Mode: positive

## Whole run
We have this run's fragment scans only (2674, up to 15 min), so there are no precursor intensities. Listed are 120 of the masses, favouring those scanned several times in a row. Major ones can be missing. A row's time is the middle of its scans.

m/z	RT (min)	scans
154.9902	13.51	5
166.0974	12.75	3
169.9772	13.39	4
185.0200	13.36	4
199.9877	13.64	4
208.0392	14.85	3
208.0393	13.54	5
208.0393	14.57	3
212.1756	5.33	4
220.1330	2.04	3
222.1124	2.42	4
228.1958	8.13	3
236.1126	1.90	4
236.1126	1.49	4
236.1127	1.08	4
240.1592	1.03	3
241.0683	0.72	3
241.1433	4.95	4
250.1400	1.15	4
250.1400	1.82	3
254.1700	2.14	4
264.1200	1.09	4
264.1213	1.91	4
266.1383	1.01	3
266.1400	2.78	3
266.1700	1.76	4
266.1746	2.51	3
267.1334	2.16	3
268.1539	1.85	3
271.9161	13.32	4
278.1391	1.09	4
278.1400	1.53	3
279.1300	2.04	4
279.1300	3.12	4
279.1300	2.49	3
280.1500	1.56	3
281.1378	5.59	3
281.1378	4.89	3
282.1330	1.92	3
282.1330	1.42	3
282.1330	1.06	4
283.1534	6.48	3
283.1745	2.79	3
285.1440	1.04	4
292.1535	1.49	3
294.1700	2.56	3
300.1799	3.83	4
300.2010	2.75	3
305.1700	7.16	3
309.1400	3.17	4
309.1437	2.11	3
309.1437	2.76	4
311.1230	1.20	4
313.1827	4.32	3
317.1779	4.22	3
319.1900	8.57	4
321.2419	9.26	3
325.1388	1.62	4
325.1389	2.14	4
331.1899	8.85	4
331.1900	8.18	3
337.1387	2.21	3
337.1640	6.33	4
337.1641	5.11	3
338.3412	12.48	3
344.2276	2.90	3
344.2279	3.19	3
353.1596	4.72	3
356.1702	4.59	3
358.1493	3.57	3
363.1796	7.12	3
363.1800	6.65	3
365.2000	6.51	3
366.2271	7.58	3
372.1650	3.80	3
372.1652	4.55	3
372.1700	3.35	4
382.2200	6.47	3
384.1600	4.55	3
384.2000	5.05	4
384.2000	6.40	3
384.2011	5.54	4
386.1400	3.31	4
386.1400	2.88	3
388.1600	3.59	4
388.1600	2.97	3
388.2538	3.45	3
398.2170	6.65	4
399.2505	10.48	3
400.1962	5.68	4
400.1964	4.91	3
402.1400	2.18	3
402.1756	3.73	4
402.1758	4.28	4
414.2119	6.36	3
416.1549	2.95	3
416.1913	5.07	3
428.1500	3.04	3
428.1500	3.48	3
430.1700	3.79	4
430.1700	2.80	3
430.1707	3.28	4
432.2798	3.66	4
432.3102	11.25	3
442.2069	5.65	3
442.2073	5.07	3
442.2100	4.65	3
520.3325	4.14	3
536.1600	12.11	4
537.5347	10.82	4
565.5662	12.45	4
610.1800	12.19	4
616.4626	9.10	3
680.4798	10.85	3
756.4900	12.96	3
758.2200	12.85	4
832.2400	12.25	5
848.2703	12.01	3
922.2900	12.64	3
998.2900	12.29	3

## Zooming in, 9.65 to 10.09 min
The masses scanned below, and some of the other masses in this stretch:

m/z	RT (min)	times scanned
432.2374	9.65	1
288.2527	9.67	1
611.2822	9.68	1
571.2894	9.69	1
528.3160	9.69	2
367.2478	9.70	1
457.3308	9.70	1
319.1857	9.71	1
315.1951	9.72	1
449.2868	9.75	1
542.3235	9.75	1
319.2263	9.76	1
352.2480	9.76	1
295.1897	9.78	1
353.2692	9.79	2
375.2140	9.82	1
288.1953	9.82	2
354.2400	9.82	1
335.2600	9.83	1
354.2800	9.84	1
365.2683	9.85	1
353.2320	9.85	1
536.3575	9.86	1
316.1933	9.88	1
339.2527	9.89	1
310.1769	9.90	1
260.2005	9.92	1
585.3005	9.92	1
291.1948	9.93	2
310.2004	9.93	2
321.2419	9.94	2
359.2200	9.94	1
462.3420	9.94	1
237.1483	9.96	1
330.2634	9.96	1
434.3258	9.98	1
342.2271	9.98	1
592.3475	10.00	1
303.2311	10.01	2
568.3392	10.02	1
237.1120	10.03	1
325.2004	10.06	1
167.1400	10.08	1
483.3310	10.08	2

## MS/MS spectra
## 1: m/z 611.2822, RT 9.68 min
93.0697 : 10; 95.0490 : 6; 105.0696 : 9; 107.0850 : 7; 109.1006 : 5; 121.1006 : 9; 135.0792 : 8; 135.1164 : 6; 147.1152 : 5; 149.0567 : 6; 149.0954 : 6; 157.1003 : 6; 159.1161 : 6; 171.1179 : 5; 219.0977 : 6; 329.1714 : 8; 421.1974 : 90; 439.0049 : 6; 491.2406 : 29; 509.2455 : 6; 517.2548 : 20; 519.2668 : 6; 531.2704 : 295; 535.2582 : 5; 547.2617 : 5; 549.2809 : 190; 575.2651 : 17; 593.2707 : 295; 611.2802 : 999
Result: Ion C32H44NaO10+, likely [M+Na]+ of C32H44O10; structure open.
Assigned peaks: m/z 421.1974 C24H30NaO5+; m/z 517.2548 C30H38NaO6+ loss of C2H6O4; m/z 531.2704 C31H40NaO6+ loss of CH4O4; m/z 549.2809 C31H42NaO7+ loss of CH2O3; m/z 593.2707 C32H42NaO9+ loss of H2O; m/z 611.2802 C32H44NaO10+ precursor

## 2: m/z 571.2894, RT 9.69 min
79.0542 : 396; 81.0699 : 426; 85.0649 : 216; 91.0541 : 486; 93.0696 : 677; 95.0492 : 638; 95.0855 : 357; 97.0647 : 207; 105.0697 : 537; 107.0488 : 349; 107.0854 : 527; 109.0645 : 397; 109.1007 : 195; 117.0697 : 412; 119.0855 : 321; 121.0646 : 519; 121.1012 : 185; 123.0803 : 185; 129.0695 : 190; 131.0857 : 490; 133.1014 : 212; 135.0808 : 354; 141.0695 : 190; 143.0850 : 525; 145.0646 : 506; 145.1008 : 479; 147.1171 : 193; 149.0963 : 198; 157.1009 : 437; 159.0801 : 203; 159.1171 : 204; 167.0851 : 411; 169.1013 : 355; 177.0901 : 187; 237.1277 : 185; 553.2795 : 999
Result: Composition C32H43O9+; not identified further.
Assigned peaks: m/z 79.0542 C6H7+; m/z 81.0699 C6H9+; m/z 85.0649 C5H9O+; m/z 91.0541 C7H7+; m/z 93.0696 C7H9+; m/z 95.0492 C6H7O+; m/z 95.0855 C7H11+; m/z 97.0647 C6H9O+; m/z 105.0697 C8H9+; m/z 107.0488 C7H7O+; m/z 107.0854 C8H11+; m/z 109.0645 C7H9O+; m/z 109.1007 C8H13+; m/z 117.0697 C9H9+; m/z 119.0855 C9H11+; m/z 121.0646 C8H9O+; m/z 123.0803 C8H11O+; m/z 129.0695 C10H9+; m/z 131.0857 C10H11+; m/z 135.0808 C9H11O+; m/z 141.0695 C11H9+; m/z 143.0850 C11H11+; m/z 145.0646 C10H9O+; m/z 147.1171 C11H15+; m/z 149.0963 C10H13O+; m/z 157.1009 C12H13+; m/z 159.0801 C11H11O+; m/z 159.1171 C12H15+; m/z 167.0851 C13H11+; m/z 169.1013 C13H13+; m/z 177.0901 C11H13O2+; m/z 237.1277 C17H17O+; m/z 553.2795 C32H41O8+ loss of H2O

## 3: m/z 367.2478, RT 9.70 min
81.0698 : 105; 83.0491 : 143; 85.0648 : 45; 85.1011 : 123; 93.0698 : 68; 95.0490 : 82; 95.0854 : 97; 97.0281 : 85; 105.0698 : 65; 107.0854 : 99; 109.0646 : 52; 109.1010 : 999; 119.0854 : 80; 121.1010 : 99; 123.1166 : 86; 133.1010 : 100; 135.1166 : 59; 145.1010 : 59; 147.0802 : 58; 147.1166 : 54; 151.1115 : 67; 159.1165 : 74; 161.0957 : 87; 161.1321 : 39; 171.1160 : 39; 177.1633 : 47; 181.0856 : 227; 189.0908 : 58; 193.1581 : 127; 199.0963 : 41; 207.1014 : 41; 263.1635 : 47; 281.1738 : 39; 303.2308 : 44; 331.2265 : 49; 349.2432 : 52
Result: Composition C21H35O5+; not identified further.
Assigned peaks: m/z 81.0698 C6H9+; m/z 83.0491 C5H7O+; m/z 85.0648 C5H9O+; m/z 85.1011 C6H13+; m/z 93.0698 C7H9+; m/z 95.0490 C6H7O+; m/z 95.0854 C7H11+; m/z 97.0281 C5H5O2+; m/z 105.0698 C8H9+; m/z 107.0854 C8H11+; m/z 109.0646 C7H9O+; m/z 109.1010 C8H13+; m/z 119.0854 C9H11+; m/z 123.1166 C9H15+; m/z 135.1166 C10H15+; m/z 147.0802 C10H11O+; m/z 147.1166 C11H15+; m/z 151.1115 C10H15O+; m/z 159.1165 C12H15+; m/z 161.0957 C11H13O+; m/z 177.1633 C13H21+; m/z 181.0856 C10H13O3+; m/z 189.0908 C12H13O2+; m/z 193.1581 C13H21O+; m/z 199.0963 C10H15O4+; m/z 207.1014 C12H15O3+; m/z 263.1635 C16H23O3+; m/z 303.2308 C20H31O2+ loss of CH2O2 + H2O; m/z 331.2265 C21H31O3+ loss of 2 H2O

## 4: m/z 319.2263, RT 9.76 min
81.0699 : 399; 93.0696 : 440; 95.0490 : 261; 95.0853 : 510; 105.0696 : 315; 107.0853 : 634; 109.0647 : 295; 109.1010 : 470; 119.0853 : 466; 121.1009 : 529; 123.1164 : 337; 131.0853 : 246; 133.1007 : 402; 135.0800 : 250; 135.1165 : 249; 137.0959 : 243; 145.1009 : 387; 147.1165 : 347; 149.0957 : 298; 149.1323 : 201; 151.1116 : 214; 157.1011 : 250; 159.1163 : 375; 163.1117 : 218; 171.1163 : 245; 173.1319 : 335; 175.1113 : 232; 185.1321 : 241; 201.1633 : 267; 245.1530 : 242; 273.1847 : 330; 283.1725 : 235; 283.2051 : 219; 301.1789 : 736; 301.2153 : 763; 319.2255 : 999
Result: Composition C20H31O3+; not identified further.
Assigned peaks: m/z 81.0699 C6H9+; m/z 93.0696 C7H9+; m/z 95.0490 C6H7O+; m/z 95.0853 C7H11+; m/z 105.0696 C8H9+; m/z 107.0853 C8H11+; m/z 109.0647 C7H9O+; m/z 109.1010 C8H13+; m/z 119.0853 C9H11+; m/z 123.1164 C9H15+; m/z 131.0853 C10H11+; m/z 135.0800 C9H11O+; m/z 135.1165 C10H15+; m/z 137.0959 C9H13O+; m/z 147.1165 C11H15+; m/z 149.0957 C10H13O+; m/z 149.1323 C11H17+; m/z 151.1116 C10H15O+; m/z 157.1011 C12H13+; m/z 159.1163 C12H15+; m/z 163.1117 C11H15O+; m/z 171.1163 C13H15+; m/z 173.1319 C13H17+; m/z 175.1113 C12H15O+; m/z 185.1321 C14H17+; m/z 201.1633 C15H21+; m/z 245.1530 C16H21O2+ loss of C4H10O; m/z 273.1847 C18H25O2+ loss of C2H6O; m/z 283.2051 C20H27O+ loss of 2 H2O; m/z 301.2153 C20H29O2+ loss of H2O; m/z 319.2255 C20H31O3+ precursor

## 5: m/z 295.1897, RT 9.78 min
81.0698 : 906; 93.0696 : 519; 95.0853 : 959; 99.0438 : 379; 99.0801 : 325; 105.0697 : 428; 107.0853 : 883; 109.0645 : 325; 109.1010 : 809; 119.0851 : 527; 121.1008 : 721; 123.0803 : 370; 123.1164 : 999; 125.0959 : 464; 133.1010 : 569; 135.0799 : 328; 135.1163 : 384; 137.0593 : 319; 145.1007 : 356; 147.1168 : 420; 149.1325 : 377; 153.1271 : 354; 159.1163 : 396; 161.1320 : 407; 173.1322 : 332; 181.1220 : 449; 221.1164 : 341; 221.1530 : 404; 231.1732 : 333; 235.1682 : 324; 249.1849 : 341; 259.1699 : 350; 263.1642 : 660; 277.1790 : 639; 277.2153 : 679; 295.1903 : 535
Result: Composition C17H27O4+; not identified further.
Assigned peaks: m/z 81.0698 C6H9+; m/z 93.0696 C7H9+; m/z 95.0853 C7H11+; m/z 99.0438 C5H7O2+; m/z 99.0801 C6H11O+; m/z 105.0697 C8H9+; m/z 107.0853 C8H11+; m/z 109.0645 C7H9O+; m/z 109.1010 C8H13+; m/z 119.0851 C9H11+; m/z 123.0803 C8H11O+; m/z 123.1164 C9H15+; m/z 125.0959 C8H13O+; m/z 135.0799 C9H11O+; m/z 135.1163 C10H15+; m/z 137.0593 C8H9O2+; m/z 147.1168 C11H15+; m/z 149.1325 C11H17+; m/z 153.1271 C10H17O+; m/z 159.1163 C12H15+; m/z 161.1320 C12H17+; m/z 173.1322 C13H17+; m/z 181.1220 C11H17O2+; m/z 221.1164 C13H17O3+ loss of C4H10O; m/z 221.1530 C14H21O2+ loss of C3H6O2; m/z 231.1732 C16H23O+ loss of CH2O2 + H2O; m/z 235.1682 C15H23O2+ loss of C2H4O2; m/z 249.1849 C16H25O2+ loss of CH2O2; m/z 259.1699 C17H23O2+ loss of 2 H2O; m/z 263.1642 C16H23O3+ loss of CH4O; m/z 277.1790 C17H25O3+ loss of H2O; m/z 295.1903 C17H27O4+ precursor

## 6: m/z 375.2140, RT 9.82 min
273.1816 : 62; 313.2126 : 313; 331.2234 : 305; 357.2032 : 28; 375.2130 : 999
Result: Ion C20H32NaO5+, likely [M+Na]+ of C20H32O5; structure open.
Assigned peaks: m/z 273.1816 C16H26NaO2+; m/z 313.2126 C19H30NaO2+ loss of CH2O3; m/z 331.2234 C19H32NaO3+ loss of CO2; m/z 357.2032 C20H30NaO4+ loss of H2O; m/z 375.2130 C20H32NaO5+ precursor
Structure candidates for C20H32O5 [M+Na]+, most likely first: Neorustmicin D, CCC1OC(=O)C(C)C(O)C(=O)CC(C)=CC(C)C(O)C(C)=CC1C 0.16; Narbonolide, CCC1OC(=O)C(C)C(=O)C(C)C(O)C(C)CC(C)C(=O)C=CC1C 0.08; Neorustmicin C, CCC1OC(=O)C(C)C(O)C(C)=CC(=O)CC(C)C(O)C(C)=CC1C 0.07; not listed 0.69

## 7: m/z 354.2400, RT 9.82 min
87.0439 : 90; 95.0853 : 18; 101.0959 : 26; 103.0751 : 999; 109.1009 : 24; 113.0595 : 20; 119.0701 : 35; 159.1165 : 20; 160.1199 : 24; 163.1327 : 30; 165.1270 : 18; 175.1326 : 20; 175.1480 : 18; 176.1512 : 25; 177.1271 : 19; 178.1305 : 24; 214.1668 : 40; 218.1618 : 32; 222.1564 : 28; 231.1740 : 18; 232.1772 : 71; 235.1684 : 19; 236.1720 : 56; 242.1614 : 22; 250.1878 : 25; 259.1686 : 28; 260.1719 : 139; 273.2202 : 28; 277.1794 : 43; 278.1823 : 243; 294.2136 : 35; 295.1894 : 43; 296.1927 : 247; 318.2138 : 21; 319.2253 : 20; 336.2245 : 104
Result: By mass alone: 103.0751 C5H11O2+, 87.0439 C4H7O2+. Formula candidates: C16H37NO5P+, score 0.10.

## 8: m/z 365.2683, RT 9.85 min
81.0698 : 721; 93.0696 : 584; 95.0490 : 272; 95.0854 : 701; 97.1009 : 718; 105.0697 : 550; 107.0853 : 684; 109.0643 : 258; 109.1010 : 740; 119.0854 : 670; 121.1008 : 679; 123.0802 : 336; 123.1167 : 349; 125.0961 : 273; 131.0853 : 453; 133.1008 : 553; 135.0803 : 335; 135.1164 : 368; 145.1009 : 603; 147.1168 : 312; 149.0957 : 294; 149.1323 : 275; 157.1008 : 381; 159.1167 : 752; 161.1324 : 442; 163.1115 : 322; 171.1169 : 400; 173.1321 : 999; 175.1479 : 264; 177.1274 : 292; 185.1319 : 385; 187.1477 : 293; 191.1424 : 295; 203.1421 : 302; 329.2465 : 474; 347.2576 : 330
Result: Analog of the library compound (CC(CCC(=O)O)C1CCC2C3CC(=O)C4CC(O)CCC4(C)C3CCC12C); mass difference -26.0157, -C2H2. (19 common, 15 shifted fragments) Ion C22H37O4+, neutral C22H36O4. Treat the relationship as a lead only.
Assigned peaks: m/z 81.0698 C6H9+; m/z 93.0696 C7H9+; m/z 95.0854 C7H11+; m/z 105.0697 C8H9+; m/z 107.0853 C8H11+; m/z 109.0643 C7H9O+; m/z 109.1010 C8H13+; m/z 119.0854 C9H11+; m/z 123.0802 C8H11O+; m/z 123.1167 C9H15+; m/z 131.0853 C10H11+; m/z 135.1164 C10H15+; m/z 147.1168 C11H15+; m/z 149.0957 C10H13O+; m/z 149.1323 C11H17+; m/z 157.1008 C12H13+; m/z 159.1167 C12H15+; m/z 161.1324 C12H17+; m/z 163.1115 C11H15O+; m/z 171.1169 C13H15+; m/z 173.1321 C13H17+; m/z 175.1479 C13H19+; m/z 177.1274 C12H17O+; m/z 185.1319 C14H17+; m/z 187.1477 C14H19+; m/z 191.1424 C13H19O+; m/z 203.1421 C14H19O+; m/z 329.2465 C22H33O2+ loss of 2 H2O; m/z 347.2576 C22H35O3+ loss of H2O

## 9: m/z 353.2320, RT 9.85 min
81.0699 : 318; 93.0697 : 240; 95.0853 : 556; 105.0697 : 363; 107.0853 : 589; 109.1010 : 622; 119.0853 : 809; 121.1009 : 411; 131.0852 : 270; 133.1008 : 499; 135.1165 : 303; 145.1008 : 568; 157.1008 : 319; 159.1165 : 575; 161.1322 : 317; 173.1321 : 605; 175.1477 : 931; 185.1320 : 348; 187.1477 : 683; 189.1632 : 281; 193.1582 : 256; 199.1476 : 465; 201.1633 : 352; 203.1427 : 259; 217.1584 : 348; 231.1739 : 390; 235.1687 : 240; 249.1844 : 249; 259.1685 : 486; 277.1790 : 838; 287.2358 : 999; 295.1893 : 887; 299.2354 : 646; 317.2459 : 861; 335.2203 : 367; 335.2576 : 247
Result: Appears at about the same time as scan 6, and together they fit one molecule, C20H32O5, as [M+Na]+ there and [M+H]+ here. The ion is then C20H33O5+.
Assigned peaks: m/z 81.0699 C6H9+; m/z 93.0697 C7H9+; m/z 95.0853 C7H11+; m/z 105.0697 C8H9+; m/z 107.0853 C8H11+; m/z 109.1010 C8H13+; m/z 119.0853 C9H11+; m/z 131.0852 C10H11+; m/z 135.1165 C10H15+; m/z 157.1008 C12H13+; m/z 159.1165 C12H15+; m/z 161.1322 C12H17+; m/z 173.1321 C13H17+; m/z 175.1477 C13H19+; m/z 185.1320 C14H17+; m/z 187.1477 C14H19+; m/z 189.1632 C14H21+; m/z 193.1582 C13H21O+; m/z 201.1633 C15H21+; m/z 203.1427 C14H19O+; m/z 217.1584 C15H21O+; m/z 231.1739 C16H23O+; m/z 235.1687 C15H23O2+; m/z 249.1844 C16H25O2+; m/z 259.1685 C17H23O2+; m/z 277.1790 C17H25O3+ loss of C3H8O2; m/z 295.1893 C17H27O4+ loss of C3H6O; m/z 335.2203 C20H31O4+ loss of H2O

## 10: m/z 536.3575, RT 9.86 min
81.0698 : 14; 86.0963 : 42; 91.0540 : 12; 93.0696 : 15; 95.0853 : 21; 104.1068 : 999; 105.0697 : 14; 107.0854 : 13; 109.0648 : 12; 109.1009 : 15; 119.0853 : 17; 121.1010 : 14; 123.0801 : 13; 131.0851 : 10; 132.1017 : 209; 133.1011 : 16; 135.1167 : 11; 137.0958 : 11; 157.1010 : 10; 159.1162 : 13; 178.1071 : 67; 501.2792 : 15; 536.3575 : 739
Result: Composition C30H50NO7+; not identified further. This scan alone may not settle the call.
Assigned peaks: m/z 86.0963 C5H12N+; m/z 104.1068 C5H14NO+; m/z 132.1017 C6H14NO2+; m/z 178.1071 C7H16NO4+; m/z 536.3575 C30H50NO7+ precursor

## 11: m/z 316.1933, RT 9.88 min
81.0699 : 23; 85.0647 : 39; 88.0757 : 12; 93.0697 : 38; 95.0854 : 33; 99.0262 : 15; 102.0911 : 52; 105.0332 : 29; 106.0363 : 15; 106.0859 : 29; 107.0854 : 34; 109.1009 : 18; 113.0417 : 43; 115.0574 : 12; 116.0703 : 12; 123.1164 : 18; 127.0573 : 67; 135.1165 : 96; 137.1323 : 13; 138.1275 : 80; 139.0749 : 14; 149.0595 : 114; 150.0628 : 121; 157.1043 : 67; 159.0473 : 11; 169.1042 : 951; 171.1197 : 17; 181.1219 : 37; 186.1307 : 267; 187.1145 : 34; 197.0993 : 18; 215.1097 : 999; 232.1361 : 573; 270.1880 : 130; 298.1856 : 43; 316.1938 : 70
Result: Ion C16H30NO3S+, likely [M+H]+ of C16H29NO3S; structure open.
Assigned peaks: m/z 102.0911 C5H12NO+; m/z 113.0417 C6H9S+; m/z 127.0573 C7H11S+; m/z 135.1165 C10H15+; m/z 138.1275 C9H16N+; m/z 149.0595 C9H9O2+; m/z 157.1043 C9H17S+; m/z 169.1042 C10H17S+; m/z 186.1307 C10H20NS+; m/z 215.1097 C11H19O2S+; m/z 232.1361 C11H22NO2S+ loss of C5H8O; m/z 270.1880 C15H28NOS+ loss of CH2O2; m/z 316.1938 C16H30NO3S+ precursor

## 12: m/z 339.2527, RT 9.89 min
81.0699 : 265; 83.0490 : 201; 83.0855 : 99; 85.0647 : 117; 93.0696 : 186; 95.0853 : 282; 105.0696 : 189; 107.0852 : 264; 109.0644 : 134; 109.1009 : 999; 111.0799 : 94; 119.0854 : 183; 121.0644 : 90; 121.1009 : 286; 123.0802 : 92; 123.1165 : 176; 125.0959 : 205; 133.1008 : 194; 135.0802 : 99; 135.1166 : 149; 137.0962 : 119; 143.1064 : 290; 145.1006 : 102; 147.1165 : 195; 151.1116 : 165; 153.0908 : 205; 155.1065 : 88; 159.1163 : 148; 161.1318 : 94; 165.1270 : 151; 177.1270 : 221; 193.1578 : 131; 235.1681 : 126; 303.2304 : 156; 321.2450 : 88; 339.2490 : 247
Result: Composition C20H35O4+; not identified further.
Assigned peaks: m/z 81.0699 C6H9+; m/z 83.0490 C5H7O+; m/z 83.0855 C6H11+; m/z 85.0647 C5H9O+; m/z 93.0696 C7H9+; m/z 95.0853 C7H11+; m/z 105.0696 C8H9+; m/z 107.0852 C8H11+; m/z 109.0644 C7H9O+; m/z 109.1009 C8H13+; m/z 111.0799 C7H11O+; m/z 119.0854 C9H11+; m/z 121.0644 C8H9O+; m/z 123.0802 C8H11O+; m/z 123.1165 C9H15+; m/z 125.0959 C8H13O+; m/z 135.0802 C9H11O+; m/z 135.1166 C10H15+; m/z 137.0962 C9H13O+; m/z 143.1064 C8H15O2+; m/z 147.1165 C11H15+; m/z 151.1116 C10H15O+; m/z 153.0908 C9H13O2+; m/z 155.1065 C9H15O2+; m/z 159.1163 C12H15+; m/z 161.1318 C12H17+; m/z 165.1270 C11H17O+; m/z 177.1270 C12H17O+; m/z 193.1578 C13H21O+; m/z 235.1681 C15H23O2+; m/z 303.2304 C20H31O2+ loss of 2 H2O; m/z 339.2490 C20H35O4+ precursor

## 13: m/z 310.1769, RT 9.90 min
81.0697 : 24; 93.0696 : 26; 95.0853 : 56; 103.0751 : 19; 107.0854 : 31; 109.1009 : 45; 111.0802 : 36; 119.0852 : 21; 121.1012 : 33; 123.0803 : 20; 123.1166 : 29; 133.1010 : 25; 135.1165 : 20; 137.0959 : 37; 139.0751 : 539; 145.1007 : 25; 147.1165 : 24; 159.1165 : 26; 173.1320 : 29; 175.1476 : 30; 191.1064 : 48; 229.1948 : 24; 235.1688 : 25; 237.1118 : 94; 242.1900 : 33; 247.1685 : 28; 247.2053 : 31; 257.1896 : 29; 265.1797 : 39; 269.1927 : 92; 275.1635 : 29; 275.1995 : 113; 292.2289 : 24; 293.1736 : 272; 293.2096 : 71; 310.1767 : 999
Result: Composition C18H25NNaO2+; not identified further. Another ion of the same compound would help confirm this.
Assigned peaks: m/z 81.0697 C6H9+; m/z 93.0696 C7H9+; m/z 95.0853 C7H11+; m/z 107.0854 C8H11+; m/z 109.1009 C8H13+; m/z 111.0802 C7H11O+; m/z 123.1166 C9H15+; m/z 137.0959 C9H13O+; m/z 139.0751 C8H11O2+; m/z 147.1165 C11H15+; m/z 159.1165 C12H15+; m/z 173.1320 C13H17+; m/z 175.1476 C13H19+; m/z 191.1064 C12H15O2+; m/z 229.1948 C17H25+ loss of CNNaO2; m/z 235.1688 C15H23O2+ loss of C3H2NNa; m/z 237.1118 C14H16NNaO+•; m/z 242.1900 C17H24N+ loss of CHNaO2; m/z 247.1685 C16H23O2+ loss of C2H2NNa; m/z 257.1896 C18H25O+ loss of NNaO; m/z 293.1736 C18H24NNaO+•; m/z 310.1767 C18H25NNaO2+ precursor

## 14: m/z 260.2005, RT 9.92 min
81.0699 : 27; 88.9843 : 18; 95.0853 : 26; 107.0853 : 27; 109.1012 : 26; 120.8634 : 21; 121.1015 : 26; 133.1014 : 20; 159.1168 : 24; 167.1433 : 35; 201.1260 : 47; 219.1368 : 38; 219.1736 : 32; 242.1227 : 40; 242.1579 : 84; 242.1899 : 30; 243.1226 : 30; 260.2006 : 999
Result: Tentative composition C17H26NO+.

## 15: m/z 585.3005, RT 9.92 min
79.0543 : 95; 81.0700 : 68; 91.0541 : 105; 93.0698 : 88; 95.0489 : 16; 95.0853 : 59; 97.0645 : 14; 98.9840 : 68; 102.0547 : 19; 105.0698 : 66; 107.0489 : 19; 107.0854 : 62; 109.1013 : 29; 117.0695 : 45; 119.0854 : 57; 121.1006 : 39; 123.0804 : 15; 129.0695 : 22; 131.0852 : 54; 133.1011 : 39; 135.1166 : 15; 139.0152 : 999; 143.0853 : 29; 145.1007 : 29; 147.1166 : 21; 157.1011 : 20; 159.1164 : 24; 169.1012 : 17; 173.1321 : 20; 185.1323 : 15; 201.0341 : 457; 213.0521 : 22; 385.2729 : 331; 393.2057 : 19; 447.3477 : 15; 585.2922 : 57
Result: By mass alone: 131.0852 C10H11+, 119.0854 C9H11+, 107.0854 C8H11+, 105.0698 C8H9+, 95.0853 C7H11+, 93.0698 C7H9+, 91.0541 C7H7+, 81.0700 C6H9+, 79.0543 C6H7+.

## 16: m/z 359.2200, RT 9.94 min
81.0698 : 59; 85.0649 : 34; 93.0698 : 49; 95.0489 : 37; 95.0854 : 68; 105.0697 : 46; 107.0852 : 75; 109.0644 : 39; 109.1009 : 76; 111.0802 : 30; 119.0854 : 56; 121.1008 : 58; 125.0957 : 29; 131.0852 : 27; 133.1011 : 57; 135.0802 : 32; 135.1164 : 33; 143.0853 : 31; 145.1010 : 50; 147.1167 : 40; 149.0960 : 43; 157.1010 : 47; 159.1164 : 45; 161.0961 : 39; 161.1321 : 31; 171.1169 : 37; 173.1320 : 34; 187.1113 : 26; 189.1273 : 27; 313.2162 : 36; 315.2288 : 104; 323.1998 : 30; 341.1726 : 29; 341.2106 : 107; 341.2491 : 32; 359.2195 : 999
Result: Tentative composition C22H31O4+.
Assigned peaks: m/z 81.0698 C6H9+; m/z 85.0649 C5H9O+; m/z 93.0698 C7H9+; m/z 95.0489 C6H7O+; m/z 95.0854 C7H11+; m/z 105.0697 C8H9+; m/z 107.0852 C8H11+; m/z 109.0644 C7H9O+; m/z 109.1009 C8H13+; m/z 111.0802 C7H11O+; m/z 119.0854 C9H11+; m/z 125.0957 C8H13O+; m/z 131.0852 C10H11+; m/z 135.0802 C9H11O+; m/z 135.1164 C10H15+; m/z 143.0853 C11H11+; m/z 147.1167 C11H15+; m/z 149.0960 C10H13O+; m/z 157.1010 C12H13+; m/z 159.1164 C12H15+; m/z 161.0961 C11H13O+; m/z 161.1321 C12H17+; m/z 171.1169 C13H15+; m/z 173.1320 C13H17+; m/z 187.1113 C13H15O+; m/z 189.1273 C13H17O+; m/z 313.2162 C21H29O2+ loss of CH2O2; m/z 323.1998 C22H27O2+ loss of 2 H2O; m/z 341.2106 C22H29O3+ loss of H2O; m/z 359.2195 C22H31O4+ precursor
Structure candidates for C22H30O4 [M+H]+, most likely first: Canrenoic acid, CC12CCC(=O)C=C1C=CC1C2CCC2(C)C1CCC2(O)CCC(=O)O 0.10; not listed 0.90

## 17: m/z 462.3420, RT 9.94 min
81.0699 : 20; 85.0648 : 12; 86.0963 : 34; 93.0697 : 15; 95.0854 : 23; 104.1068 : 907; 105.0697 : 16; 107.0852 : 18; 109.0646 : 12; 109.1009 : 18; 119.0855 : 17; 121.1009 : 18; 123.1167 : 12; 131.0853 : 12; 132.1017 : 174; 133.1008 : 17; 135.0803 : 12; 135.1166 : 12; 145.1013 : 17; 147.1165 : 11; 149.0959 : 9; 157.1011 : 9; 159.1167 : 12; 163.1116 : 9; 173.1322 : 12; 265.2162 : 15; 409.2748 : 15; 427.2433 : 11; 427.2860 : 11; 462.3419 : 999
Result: [M+H]+ of C24H47NO7; a weak lead is LDGCC 14:0, CCCCCCCCCCCCCC(=O)OCC(O)COC(OCC[N+](C)(C)C)C(=O)[O-] or something close to it.
Assigned peaks: m/z 104.1068 C5H14NO+; m/z 132.1017 C6H14NO2+; m/z 462.3419 C24H48NO7+ precursor
Structure candidates for C24H47NO7 [M+H]+, most likely first: LDGCC 14:0, CCCCCCCCCCCCCC(=O)OCC(O)COC(OCC[N+](C)(C)C)C(=O)[O-] 0.44; not listed 0.56

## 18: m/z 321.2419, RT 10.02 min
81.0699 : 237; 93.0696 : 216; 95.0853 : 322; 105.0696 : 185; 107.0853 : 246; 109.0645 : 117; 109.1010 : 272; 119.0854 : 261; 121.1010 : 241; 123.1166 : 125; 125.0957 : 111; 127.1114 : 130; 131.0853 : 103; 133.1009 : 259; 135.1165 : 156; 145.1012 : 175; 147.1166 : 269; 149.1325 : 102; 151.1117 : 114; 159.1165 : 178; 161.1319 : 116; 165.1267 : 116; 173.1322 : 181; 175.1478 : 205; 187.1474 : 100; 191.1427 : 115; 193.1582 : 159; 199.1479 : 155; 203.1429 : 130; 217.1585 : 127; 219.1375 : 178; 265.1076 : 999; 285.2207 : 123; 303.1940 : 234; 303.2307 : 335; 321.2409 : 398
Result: Ion C20H33O3+, likely [M+H]+ of C20H32O3; structure open.
Assigned peaks: m/z 81.0699 C6H9+; m/z 93.0696 C7H9+; m/z 95.0853 C7H11+; m/z 105.0696 C8H9+; m/z 107.0853 C8H11+; m/z 109.0645 C7H9O+; m/z 109.1010 C8H13+; m/z 119.0854 C9H11+; m/z 123.1166 C9H15+; m/z 125.0957 C8H13O+; m/z 127.1114 C8H15O+; m/z 131.0853 C10H11+; m/z 135.1165 C10H15+; m/z 147.1166 C11H15+; m/z 149.1325 C11H17+; m/z 151.1117 C10H15O+; m/z 159.1165 C12H15+; m/z 161.1319 C12H17+; m/z 165.1267 C11H17O+; m/z 173.1322 C13H17+; m/z 175.1478 C13H19+; m/z 187.1474 C14H19+; m/z 191.1427 C13H19O+; m/z 193.1582 C13H21O+; m/z 203.1429 C14H19O+; m/z 217.1585 C15H21O+; m/z 219.1375 C14H19O2+; m/z 285.2207 C20H29O+ loss of 2 H2O; m/z 303.2307 C20H31O2+ loss of H2O; m/z 321.2409 C20H33O3+ precursor

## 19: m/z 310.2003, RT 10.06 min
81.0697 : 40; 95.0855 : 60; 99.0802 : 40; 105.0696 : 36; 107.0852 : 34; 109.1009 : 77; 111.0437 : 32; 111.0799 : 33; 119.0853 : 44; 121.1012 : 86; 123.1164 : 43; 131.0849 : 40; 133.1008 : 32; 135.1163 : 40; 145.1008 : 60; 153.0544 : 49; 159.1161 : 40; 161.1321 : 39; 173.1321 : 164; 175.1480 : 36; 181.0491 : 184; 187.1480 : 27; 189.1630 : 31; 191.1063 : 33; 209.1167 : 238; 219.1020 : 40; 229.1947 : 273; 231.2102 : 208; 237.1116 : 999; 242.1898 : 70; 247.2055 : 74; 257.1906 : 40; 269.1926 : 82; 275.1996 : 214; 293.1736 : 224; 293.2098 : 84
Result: Ion C17H28NO4+, likely [M+NH4]+ of C17H24O4; structure open.
Assigned peaks: m/z 95.0855 C7H11+; m/z 99.0802 C6H11O+; m/z 109.1009 C8H13+; m/z 119.0853 C9H11+; m/z 123.1164 C9H15+; m/z 153.0544 C8H9O3+; m/z 173.1321 C13H17+; m/z 181.0491 C9H9O4+; m/z 209.1167 C12H17O3+; m/z 237.1116 C13H17O4+ loss of C4H11N; m/z 293.1736 C17H25O4+ loss of NH3

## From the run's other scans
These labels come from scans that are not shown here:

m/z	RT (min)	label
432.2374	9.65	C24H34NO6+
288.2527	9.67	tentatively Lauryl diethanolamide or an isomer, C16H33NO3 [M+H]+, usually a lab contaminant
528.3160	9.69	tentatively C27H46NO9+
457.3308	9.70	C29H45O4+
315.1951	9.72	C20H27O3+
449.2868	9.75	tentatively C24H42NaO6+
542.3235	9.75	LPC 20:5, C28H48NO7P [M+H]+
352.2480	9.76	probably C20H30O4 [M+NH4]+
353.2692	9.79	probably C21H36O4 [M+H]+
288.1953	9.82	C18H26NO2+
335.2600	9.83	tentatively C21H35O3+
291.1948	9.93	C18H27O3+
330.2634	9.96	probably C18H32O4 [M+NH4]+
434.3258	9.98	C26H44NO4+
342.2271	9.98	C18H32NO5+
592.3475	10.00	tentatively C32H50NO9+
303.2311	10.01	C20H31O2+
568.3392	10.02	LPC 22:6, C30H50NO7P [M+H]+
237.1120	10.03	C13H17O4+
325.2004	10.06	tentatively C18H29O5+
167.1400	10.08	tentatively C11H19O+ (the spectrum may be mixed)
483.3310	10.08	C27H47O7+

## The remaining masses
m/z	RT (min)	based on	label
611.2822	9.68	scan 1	probably C32H44O10 [M+Na]+
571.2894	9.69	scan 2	C32H43O9+
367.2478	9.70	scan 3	C21H35O5+
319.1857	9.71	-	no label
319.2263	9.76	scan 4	C20H31O3+
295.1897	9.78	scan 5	C17H27O4+
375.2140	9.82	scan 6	probably C20H32O5 [M+Na]+
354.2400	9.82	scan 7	no label
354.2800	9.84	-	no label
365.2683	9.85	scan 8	C22H37O4+
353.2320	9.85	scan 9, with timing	probably [M+H]+ of the molecule that gives 375.2140 (C20H32O5)
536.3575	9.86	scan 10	probably C30H50NO7+
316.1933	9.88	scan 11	probably C16H29NO3S [M+H]+
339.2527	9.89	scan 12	C20H35O4+
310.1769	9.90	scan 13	probably C18H25NNaO2+
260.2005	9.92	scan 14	tentatively C17H26NO+
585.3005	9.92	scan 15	no label
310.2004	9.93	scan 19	probably C17H24O4 [M+NH4]+
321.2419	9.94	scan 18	probably C20H32O3 [M+H]+
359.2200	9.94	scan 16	tentatively C22H31O4+
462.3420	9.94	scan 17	tentatively LDGCC 14:0 or an isomer, C24H47NO7 [M+H]+
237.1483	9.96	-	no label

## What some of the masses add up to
- At 9.82 min, 2 masses probably come from one molecule, C20H32O5: 375.2140 [M+Na]+ and 353.2320 [M+H]+.